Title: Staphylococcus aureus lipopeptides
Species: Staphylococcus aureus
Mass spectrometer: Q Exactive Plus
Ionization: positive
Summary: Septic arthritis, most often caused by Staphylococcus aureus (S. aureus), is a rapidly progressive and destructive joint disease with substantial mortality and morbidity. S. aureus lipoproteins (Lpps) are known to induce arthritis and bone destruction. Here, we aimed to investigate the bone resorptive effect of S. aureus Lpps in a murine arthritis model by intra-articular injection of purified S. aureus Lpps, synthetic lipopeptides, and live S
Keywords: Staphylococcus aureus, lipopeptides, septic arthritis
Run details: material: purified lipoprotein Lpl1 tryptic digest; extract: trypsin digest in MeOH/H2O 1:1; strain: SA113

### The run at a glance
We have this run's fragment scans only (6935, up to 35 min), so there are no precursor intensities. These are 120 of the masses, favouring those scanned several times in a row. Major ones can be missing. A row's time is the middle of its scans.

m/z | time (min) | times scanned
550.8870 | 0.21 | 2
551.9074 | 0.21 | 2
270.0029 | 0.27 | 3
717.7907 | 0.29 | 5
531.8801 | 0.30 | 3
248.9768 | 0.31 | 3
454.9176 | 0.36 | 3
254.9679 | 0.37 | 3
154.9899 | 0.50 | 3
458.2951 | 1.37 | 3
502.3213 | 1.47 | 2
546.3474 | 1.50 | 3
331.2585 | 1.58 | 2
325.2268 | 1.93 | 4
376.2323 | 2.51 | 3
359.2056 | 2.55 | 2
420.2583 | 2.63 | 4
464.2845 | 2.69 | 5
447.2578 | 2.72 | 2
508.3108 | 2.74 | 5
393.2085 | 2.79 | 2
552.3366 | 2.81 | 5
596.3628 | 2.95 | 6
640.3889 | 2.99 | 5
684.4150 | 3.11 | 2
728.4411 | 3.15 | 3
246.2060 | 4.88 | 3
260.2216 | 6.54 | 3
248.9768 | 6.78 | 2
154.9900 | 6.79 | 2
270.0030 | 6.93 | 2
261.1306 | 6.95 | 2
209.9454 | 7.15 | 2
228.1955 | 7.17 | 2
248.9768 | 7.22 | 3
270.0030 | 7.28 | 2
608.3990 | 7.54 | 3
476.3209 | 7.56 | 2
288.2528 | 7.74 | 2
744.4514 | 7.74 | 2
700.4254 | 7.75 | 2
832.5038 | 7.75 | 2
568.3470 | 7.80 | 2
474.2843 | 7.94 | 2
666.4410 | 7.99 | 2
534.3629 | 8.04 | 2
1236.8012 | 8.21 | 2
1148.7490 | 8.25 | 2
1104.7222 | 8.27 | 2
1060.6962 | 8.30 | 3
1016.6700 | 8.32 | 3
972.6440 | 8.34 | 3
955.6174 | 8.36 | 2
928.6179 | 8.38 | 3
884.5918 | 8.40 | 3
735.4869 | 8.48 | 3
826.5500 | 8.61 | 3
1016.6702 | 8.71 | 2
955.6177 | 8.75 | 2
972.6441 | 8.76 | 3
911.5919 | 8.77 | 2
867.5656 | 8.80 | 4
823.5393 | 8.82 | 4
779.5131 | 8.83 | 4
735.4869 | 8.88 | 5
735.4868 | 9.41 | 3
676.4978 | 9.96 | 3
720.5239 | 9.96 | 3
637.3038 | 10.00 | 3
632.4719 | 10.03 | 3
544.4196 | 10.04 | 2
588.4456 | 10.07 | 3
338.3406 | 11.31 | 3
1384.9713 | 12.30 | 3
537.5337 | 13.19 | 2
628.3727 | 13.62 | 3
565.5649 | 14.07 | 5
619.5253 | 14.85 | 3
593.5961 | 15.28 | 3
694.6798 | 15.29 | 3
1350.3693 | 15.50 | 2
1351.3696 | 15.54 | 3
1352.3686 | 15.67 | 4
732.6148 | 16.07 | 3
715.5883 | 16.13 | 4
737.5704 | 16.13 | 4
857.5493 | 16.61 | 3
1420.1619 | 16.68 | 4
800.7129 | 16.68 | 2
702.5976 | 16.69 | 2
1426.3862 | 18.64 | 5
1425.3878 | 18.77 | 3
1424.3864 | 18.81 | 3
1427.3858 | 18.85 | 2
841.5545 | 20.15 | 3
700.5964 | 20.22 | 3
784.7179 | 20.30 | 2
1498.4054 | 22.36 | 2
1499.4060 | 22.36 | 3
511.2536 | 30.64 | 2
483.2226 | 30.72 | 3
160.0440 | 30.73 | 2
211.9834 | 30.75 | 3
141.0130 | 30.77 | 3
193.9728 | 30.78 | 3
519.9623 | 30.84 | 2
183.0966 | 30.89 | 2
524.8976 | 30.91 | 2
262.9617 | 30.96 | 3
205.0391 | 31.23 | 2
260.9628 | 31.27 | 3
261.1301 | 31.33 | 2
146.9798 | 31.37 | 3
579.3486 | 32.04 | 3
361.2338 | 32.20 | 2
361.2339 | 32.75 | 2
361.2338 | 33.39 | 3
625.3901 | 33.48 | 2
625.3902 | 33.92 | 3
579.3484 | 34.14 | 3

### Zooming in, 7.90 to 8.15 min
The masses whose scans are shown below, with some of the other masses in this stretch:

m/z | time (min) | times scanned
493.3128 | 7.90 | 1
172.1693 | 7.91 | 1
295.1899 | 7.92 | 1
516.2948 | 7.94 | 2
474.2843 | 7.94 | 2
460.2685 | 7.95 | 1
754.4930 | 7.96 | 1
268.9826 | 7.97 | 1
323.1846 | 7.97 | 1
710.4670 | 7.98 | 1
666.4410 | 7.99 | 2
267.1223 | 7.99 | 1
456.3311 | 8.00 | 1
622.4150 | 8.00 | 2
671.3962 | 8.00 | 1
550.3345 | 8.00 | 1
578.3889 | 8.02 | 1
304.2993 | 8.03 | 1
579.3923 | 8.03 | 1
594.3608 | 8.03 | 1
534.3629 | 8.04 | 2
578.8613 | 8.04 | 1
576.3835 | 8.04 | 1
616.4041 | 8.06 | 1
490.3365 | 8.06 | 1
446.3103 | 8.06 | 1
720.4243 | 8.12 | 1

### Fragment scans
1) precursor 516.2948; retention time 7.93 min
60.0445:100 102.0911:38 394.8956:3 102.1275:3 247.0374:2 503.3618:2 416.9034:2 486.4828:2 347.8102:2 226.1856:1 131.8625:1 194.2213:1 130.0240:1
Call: By mass alone: 102.0911 C5H12NO+, 60.0445 C2H6NO+. Ranked ion formulas (unconfirmed): C29H42NO7+, score 0.36. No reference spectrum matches.

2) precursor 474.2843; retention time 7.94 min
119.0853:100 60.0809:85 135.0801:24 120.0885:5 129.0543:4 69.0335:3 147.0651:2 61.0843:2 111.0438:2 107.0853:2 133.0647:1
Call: Ranked ion formulas (unconfirmed): C27H40NO6+, score 0.67. Under C27H40NO6+: assigned product ions: 135.0801 C9H11O+, 119.0853 C9H11+, 60.0809 C3H10N+. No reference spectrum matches.

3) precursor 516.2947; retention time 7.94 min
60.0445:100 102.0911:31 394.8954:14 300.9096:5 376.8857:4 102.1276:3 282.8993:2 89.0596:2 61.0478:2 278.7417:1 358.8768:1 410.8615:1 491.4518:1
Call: By mass alone: 102.0911 C5H12NO+, 60.0445 C2H6NO+. Ranked ion formulas (unconfirmed): C29H42NO7+, score 0.32. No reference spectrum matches.

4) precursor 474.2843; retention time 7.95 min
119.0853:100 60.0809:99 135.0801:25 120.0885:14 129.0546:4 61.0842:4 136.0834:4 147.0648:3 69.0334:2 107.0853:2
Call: By mass alone: 135.0801 C9H11O+, 119.0853 C9H11+, 60.0809 C3H10N+. No formula scored well. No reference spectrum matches.

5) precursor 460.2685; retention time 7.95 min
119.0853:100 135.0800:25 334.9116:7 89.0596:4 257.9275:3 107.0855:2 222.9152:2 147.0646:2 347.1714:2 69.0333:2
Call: Ranked ion formulas (unconfirmed): C26H38NO6+, score 0.71. Under C26H38NO6+: peaks explained: 135.0800 C9H11O+, 119.0853 C9H11+. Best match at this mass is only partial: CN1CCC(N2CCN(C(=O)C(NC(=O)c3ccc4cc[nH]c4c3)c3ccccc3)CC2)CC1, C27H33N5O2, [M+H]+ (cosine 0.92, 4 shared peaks).

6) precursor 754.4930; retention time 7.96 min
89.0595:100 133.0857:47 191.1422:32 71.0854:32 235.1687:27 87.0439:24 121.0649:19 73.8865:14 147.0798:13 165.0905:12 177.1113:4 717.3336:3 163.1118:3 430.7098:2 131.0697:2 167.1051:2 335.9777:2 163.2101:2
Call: By mass alone: 165.0905 C10H13O2+, 133.0857 C6H13O3+, 89.0595 C4H9O2+, 87.0439 C4H7O2+, 71.0854 C5H11+. Possible markers: 133.0857 (polyethylene glycol unit), 89.0595 (polyethylene glycol unit). No formula scored well. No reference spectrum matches.

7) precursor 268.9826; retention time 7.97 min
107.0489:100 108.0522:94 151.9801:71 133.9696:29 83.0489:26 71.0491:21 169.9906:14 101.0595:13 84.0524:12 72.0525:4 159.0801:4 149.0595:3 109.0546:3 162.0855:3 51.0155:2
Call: Likely inorganic or metal-containing ion. This scan alone may not settle the call. Confidence 0.78.

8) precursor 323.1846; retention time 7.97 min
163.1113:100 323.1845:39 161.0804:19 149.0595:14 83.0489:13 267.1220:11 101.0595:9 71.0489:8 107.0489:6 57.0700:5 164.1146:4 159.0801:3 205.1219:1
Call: Best ion formula, uncertain: C18H27O5+. Confidence 0.60.
Possible structures for C18H26O5 [M+H]+ (probability): CC(C)(C)c1cc(CCC(=O)OCC2(CO)COC2)ccc1O (in silico), p=14%; none of these, p=86%
Peak assignments: 57.0700: C4H9+; 71.0489: C4H7O+; 83.0489: C5H7O+; 101.0595: C5H9O2+; 107.0489: C7H7O+; 149.0595: C9H9O2+; 161.0804: C7H13O4+; 163.1113: C11H15O+; 267.1220: C14H19O5+ loss of C4H8; 323.1845: C18H27O5+ (precursor)

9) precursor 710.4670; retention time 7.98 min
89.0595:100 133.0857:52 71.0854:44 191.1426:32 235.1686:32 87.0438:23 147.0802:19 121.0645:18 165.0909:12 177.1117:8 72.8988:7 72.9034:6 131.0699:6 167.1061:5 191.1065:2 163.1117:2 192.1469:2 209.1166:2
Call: C35H68NO13+; most likely C35H64O13 as [M+NH4]+. No structure assigned. Confidence 0.97.
Possible structures for C35H64O13 [M+NH4]+ (probability): CCC(C)(C)c1ccc(OCCOCCOCCOCCOCCOCCOCCOCCOCCOCCOCCOCCO)cc1 (in silico), p=19%; none of these, p=81%
Peak assignments: 71.0854: C5H11+; 87.0438: C4H7O2+; 89.0595: C4H9O2+; 121.0645: C8H9O+; 131.0699: C6H11O3+; 133.0857: C6H13O3+; 147.0802: C10H11O+; 165.0909: C10H13O2+; 167.1061: C10H15O2+; 177.1117: C8H17O4+; 191.1426: C13H19O+; 235.1686: C15H23O2+

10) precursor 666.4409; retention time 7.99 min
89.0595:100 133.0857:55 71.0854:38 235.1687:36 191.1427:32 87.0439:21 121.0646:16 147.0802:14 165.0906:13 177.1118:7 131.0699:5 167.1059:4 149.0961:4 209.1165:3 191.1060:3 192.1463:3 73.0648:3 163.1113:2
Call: C33H64NO12+; most likely C33H60O12 as [M+NH4]+. No structure assigned. Confidence 0.98. Class: Benzene and substituted derivatives.
Possible structures for C33H60O12 [M+NH4]+ (probability): CCC(C)(C)c1ccc(OCCOCCOCCOCCOCCOCCOCCOCCOCCOCCOCCO)cc1 (in silico), p=19%; none of these, p=81%
Peak assignments: 71.0854: C5H11+; 87.0439: C4H7O2+; 89.0595: C4H9O2+; 121.0646: C8H9O+; 131.0699: C6H11O3+; 133.0857: C6H13O3+; 147.0802: C10H11O+; 165.0906: C10H13O2+; 167.1059: C10H15O2+; 177.1118: C8H17O4+; 191.1427: C13H19O+; 235.1687: C15H23O2+

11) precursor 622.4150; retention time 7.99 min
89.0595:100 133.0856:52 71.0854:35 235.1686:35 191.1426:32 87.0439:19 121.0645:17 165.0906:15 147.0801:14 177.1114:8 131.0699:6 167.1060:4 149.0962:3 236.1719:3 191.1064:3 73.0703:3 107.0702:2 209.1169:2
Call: C31H60NO11+; most likely C31H56O11 as [M+NH4]+. No structure assigned. Confidence 0.86.
Possible structures for C31H56O11 [M+NH4]+ (probability): CCC(C)(C)c1ccc(OCCOCCOCCOCCOCCOCCOCCOCCOCCOCCO)cc1 (in silico), p=15%; none of these, p=85%
Peak assignments: 71.0854: C5H11+; 87.0439: C4H7O2+; 89.0595: C4H9O2+; 121.0645: C8H9O+; 131.0699: C6H11O3+; 133.0856: C6H13O3+; 147.0801: C10H11O+; 165.0906: C10H13O2+; 177.1114: C8H17O4+; 191.1426: C13H19O+; 235.1686: C15H23O2+

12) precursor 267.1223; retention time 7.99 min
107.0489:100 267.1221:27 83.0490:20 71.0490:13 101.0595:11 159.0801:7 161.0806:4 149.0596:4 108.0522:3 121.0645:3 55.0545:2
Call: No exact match. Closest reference: Phomopsolid B, CC=C(C)C(=O)OC1C=CC(=O)OC1C=CC(O)C(C)O ([M+H-H2O]+ 279.1227), shifted by -12.0000 (-C). Ion formula C14H19O5+. The formula is firmer than the structure.
Peak assignments: 55.0545: C4H7+; 71.0490: C4H7O+; 83.0490: C5H7O+; 101.0595: C5H9O2+; 107.0489: C7H7O+; 121.0645: C8H9O+; 149.0596: C9H9O2+; 267.1221: C14H19O5+ (precursor)

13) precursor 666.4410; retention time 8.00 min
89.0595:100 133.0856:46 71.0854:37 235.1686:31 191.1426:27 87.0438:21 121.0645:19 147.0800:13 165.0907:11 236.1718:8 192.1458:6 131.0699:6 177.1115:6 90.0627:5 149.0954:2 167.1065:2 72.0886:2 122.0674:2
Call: C33H64NO12+; most likely C33H60O12 as [M+NH4]+. No structure assigned. Confidence 0.97. Class: Benzene and substituted derivatives.
Possible structures for C33H60O12 [M+NH4]+ (probability): CCC(C)(C)c1ccc(OCCOCCOCCOCCOCCOCCOCCOCCOCCOCCOCCO)cc1 (in silico), p=19%; none of these, p=81%
Peak assignments: 71.0854: C5H11+; 87.0438: C4H7O2+; 89.0595: C4H9O2+; 121.0645: C8H9O+; 131.0699: C6H11O3+; 133.0856: C6H13O3+; 147.0800: C10H11O+; 165.0907: C10H13O2+; 177.1115: C8H17O4+; 191.1426: C13H19O+; 235.1686: C15H23O2+

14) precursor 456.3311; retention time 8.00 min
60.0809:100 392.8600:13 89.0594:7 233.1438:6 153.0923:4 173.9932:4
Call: By mass alone: 89.0594 C4H9O2+, 60.0809 C3H10N+. Ranked ion formulas (unconfirmed): C25H46NO6+, score 0.44. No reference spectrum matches.

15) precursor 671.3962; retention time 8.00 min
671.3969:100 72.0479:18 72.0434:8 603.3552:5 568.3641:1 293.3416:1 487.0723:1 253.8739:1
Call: Appears at about the same time as scan 10, and together they fit one molecule, C33H60O12, as [M+NH4]+ there and [M+Na]+ here. That would make the ion C33H60NaO12+.

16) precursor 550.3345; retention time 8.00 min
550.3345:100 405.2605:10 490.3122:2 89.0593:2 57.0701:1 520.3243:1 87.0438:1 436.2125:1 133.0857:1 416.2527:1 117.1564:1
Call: Losses from the precursor: CH2O to 520.3243, C2H4O2 to 490.3122. By mass alone: 133.0857 C6H13O3+, 89.0593 C4H9O2+, 87.0438 C4H7O2+, 57.0701 C4H9+. Ranked ion formulas (unconfirmed): C28H49NNaO8+, score 0.10. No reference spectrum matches.

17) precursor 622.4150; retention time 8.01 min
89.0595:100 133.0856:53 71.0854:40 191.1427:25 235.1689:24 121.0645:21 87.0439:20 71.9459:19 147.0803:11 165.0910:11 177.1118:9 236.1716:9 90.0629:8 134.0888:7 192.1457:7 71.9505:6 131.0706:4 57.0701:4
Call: C31H60NO11+; most likely C31H56O11 as [M+NH4]+. No structure assigned. Confidence 0.84.
Possible structures for C31H56O11 [M+NH4]+ (probability): CCC(C)(C)c1ccc(OCCOCCOCCOCCOCCOCCOCCOCCOCCOCCO)cc1 (in silico), p=15%; none of these, p=85%
Peak assignments: 71.0854: C5H11+; 87.0439: C4H7O2+; 89.0595: C4H9O2+; 121.0645: C8H9O+; 133.0856: C6H13O3+; 147.0803: C10H11O+; 165.0910: C10H13O2+; 177.1118: C8H17O4+; 191.1427: C13H19O+; 235.1689: C15H23O2+

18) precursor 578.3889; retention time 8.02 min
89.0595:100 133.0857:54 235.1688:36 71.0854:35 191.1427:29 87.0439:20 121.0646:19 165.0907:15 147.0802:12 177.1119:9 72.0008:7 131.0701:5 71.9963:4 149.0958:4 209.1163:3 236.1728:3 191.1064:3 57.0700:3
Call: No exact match. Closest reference: Nonoxynol-9, CCCCCCCCCc1ccc(OCCOCCOCCOCCOCCOCCOCCOCCOCCO)cc1 ([M+NH4]+ 634.4525), shifted by -56.0626 (-C4H8). Formula C29H52O10, [M+NH4]+. Treat the relationship as a lead only.
Peak assignments: 57.0700: C4H9+; 71.0854: C5H11+; 87.0439: C4H7O2+; 89.0595: C4H9O2+; 121.0646: C8H9O+; 131.0701: C6H11O3+; 133.0857: C6H13O3+; 147.0802: C10H11O+; 149.0958: C10H13O+; 165.0907: C10H13O2+; 177.1119: C8H17O4+; 191.1064: C12H15O2+; 191.1427: C13H19O+; 209.1163: C12H17O3+; 235.1688: C15H23O2+

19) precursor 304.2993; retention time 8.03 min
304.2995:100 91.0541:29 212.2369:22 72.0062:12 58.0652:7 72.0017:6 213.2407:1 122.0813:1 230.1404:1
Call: [M]+ of C21H38N: Benzododecinium, CCCCCCCCCCCC[N+](C)(C)Cc1ccccc1, or an isomer much like it. Confidence 0.93. Class: Benzene and substituted derivatives.
Peak assignments: 58.0652: C3H8N+; 91.0541: C7H7+; 212.2369: C14H30N+ loss of C7H8; 304.2995: C21H38N+ (precursor)

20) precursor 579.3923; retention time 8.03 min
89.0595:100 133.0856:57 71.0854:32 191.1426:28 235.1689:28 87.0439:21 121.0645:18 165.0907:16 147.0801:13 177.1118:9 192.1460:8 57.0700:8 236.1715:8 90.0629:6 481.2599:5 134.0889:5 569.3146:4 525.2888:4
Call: C29H56NO10+; most likely C29H52O10 as [M+NH4]+. No structure assigned. The selected precursor is its M+1 isotope peak. Confidence 0.84.

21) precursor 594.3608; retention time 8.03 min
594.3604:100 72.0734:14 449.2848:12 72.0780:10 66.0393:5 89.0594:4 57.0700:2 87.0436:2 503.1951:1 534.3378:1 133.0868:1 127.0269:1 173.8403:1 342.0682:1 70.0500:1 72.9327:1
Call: By mass alone: 89.0594 C4H9O2+, 87.0436 C4H7O2+, 57.0700 C4H9+. Possible markers: 89.0594 (polyethylene glycol unit). No formula scored well. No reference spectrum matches.

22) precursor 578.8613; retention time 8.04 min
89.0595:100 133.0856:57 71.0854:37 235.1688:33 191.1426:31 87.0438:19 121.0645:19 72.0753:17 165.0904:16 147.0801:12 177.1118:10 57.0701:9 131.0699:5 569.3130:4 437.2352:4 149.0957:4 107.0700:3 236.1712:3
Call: By mass alone: 133.0856 C6H13O3+, 131.0699 C6H11O3+, 121.0645 C8H9O+, 89.0595 C4H9O2+, 87.0438 C4H7O2+, 71.0854 C5H11+, 57.0701 C4H9+. Possible markers: 133.0856 (polyethylene glycol unit), 89.0595 (polyethylene glycol unit). No formula scored well. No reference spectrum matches.

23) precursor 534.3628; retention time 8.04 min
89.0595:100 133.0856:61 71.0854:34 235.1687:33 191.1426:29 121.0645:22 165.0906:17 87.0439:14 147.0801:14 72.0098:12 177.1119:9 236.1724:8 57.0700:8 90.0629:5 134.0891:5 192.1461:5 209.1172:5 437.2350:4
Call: C27H52NO9+; most likely C27H48O9 as [M+NH4]+. No structure assigned. Confidence 0.85.
Peak assignments: 57.0700: C4H9+; 71.0854: C5H11+; 87.0439: C4H7O2+; 89.0595: C4H9O2+; 121.0645: C8H9O+; 133.0856: C6H13O3+; 147.0801: C10H11O+; 165.0906: C10H13O2+; 177.1119: C8H17O4+; 191.1426: C13H19O+; 209.1172: C12H17O3+; 235.1687: C15H23O2+

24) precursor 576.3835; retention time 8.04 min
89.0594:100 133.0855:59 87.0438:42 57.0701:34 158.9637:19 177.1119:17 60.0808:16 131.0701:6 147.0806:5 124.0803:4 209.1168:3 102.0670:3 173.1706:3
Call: By mass alone: 133.0855 C6H13O3+, 131.0701 C6H11O3+, 89.0594 C4H9O2+, 87.0438 C4H7O2+, 60.0808 C3H10N+, 57.0701 C4H9+. Possible markers: 133.0855 (polyethylene glycol unit), 89.0594 (polyethylene glycol unit). Ranked ion formulas (unconfirmed): C28H54N3O9+, score 0.34. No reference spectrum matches.

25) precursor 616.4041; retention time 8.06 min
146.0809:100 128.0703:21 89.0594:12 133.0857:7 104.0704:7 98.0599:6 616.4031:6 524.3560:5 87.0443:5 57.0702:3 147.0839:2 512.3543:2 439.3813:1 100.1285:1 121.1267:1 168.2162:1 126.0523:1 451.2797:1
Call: Ranked ion formulas (unconfirmed): C32H58NO10+, score 0.76. Under C32H58NO10+: assigned product ions: 524.3560 C29H50NO7+, 133.0857 C6H13O3+, 89.0594 C4H9O2+, 87.0443 C4H7O2+. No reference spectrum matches.

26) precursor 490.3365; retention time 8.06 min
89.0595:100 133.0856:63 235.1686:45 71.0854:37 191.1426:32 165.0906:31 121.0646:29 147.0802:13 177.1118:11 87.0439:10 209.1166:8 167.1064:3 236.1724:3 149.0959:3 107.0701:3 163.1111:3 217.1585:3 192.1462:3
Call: C25H48NO8+; most likely C25H44O8 as [M+NH4]+. No structure assigned. Confidence 0.96.
Possible structures for C25H44O8 [M+NH4]+ (probability): CCC(C)(C)c1ccc(OCCOCCOCCOCCOCCOCCOCCO)cc1 (in silico), p=12%; none of these, p=88%
Peak assignments: 71.0854: C5H11+; 87.0439: C4H7O2+; 89.0595: C4H9O2+; 121.0646: C8H9O+; 133.0856: C6H13O3+; 147.0802: C10H11O+; 165.0906: C10H13O2+; 177.1118: C8H17O4+; 191.1426: C13H19O+; 209.1166: C12H17O3+; 235.1686: C15H23O2+

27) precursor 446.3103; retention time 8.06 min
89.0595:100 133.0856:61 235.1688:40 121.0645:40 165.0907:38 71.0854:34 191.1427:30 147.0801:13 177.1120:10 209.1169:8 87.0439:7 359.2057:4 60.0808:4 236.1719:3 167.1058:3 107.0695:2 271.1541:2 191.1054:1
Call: C23H44NO7+; most likely C23H40O7 as [M+NH4]+. No structure assigned. Confidence 0.98. Class: Benzene and substituted derivatives.
Peak assignments: 71.0854: C5H11+; 87.0439: C4H7O2+; 89.0595: C4H9O2+; 121.0645: C8H9O+; 133.0856: C6H13O3+; 147.0801: C10H11O+; 165.0907: C10H13O2+; 177.1120: C8H17O4+; 191.1427: C13H19O+; 209.1169: C12H17O3+; 235.1688: C15H23O2+; 359.2057: C18H31O7+ loss of C5H13N

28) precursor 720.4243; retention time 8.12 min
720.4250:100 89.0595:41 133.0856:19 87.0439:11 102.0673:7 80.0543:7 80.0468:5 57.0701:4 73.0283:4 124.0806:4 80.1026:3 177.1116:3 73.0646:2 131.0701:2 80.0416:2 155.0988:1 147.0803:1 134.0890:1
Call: By mass alone: 133.0856 C6H13O3+, 89.0595 C4H9O2+, 87.0439 C4H7O2+, 73.0283 C3H5O2+, 57.0701 C4H9+. Possible markers: 133.0856 (polyethylene glycol unit), 89.0595 (polyethylene glycol unit). No formula scored well. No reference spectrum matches.

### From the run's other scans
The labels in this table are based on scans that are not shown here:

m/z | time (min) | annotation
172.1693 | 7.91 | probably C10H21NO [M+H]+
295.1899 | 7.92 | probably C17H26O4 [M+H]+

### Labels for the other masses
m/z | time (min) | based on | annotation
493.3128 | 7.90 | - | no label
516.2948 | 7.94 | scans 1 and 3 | no label
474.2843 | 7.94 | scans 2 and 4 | no label
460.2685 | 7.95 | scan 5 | no label
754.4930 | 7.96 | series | likely an ethoxylated polymer, in a series 44.026 Da apart in neutral mass
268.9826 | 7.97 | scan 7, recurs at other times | probably an inorganic or metal-containing ion (perhaps background, or a peak's tail)
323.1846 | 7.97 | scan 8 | tentatively C18H27O5+
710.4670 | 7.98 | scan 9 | probably C35H64O13 [M+NH4]+, in a PEG-type series, so probably a contaminant
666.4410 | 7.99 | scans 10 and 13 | probably C33H60O12 [M+NH4]+, in a PEG-type series, so probably a contaminant
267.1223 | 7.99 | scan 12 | C14H19O5+
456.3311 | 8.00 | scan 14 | no label
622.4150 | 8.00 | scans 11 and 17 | probably C31H56O11 [M+NH4]+, in a PEG-type series, so probably a contaminant
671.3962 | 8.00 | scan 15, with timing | probably [M+Na]+ of the molecule that gives 666.4410 (C33H60O12), in a PEG-type series, so probably a contaminant
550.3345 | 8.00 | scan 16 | no label
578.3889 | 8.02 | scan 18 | probably C29H52O10 [M+NH4]+, in a PEG-type series, so probably a contaminant
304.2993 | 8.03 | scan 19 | Benzododecinium or an isomer, C21H38N [M]+, usually a lab contaminant
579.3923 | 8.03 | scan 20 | perhaps an isotope peak of C29H56NO10+
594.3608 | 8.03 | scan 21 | no label
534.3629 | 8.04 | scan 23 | probably C27H48O9 [M+NH4]+, in a PEG-type series, so probably a contaminant
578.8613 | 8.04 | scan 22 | no label
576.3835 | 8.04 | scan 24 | no label
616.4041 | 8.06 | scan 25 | no label
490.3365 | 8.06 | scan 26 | probably C25H44O8 [M+NH4]+, in a PEG-type series, so probably a contaminant
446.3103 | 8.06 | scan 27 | probably C23H40O7 [M+NH4]+, in a PEG-type series, so probably a contaminant
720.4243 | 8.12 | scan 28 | no label

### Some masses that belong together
- At 7.99 min, 2 masses probably come from one molecule, C33H60O12, in a PEG-type series, so probably a contaminant: 666.4410 [M+NH4]+ and 671.3962 [M+Na]+.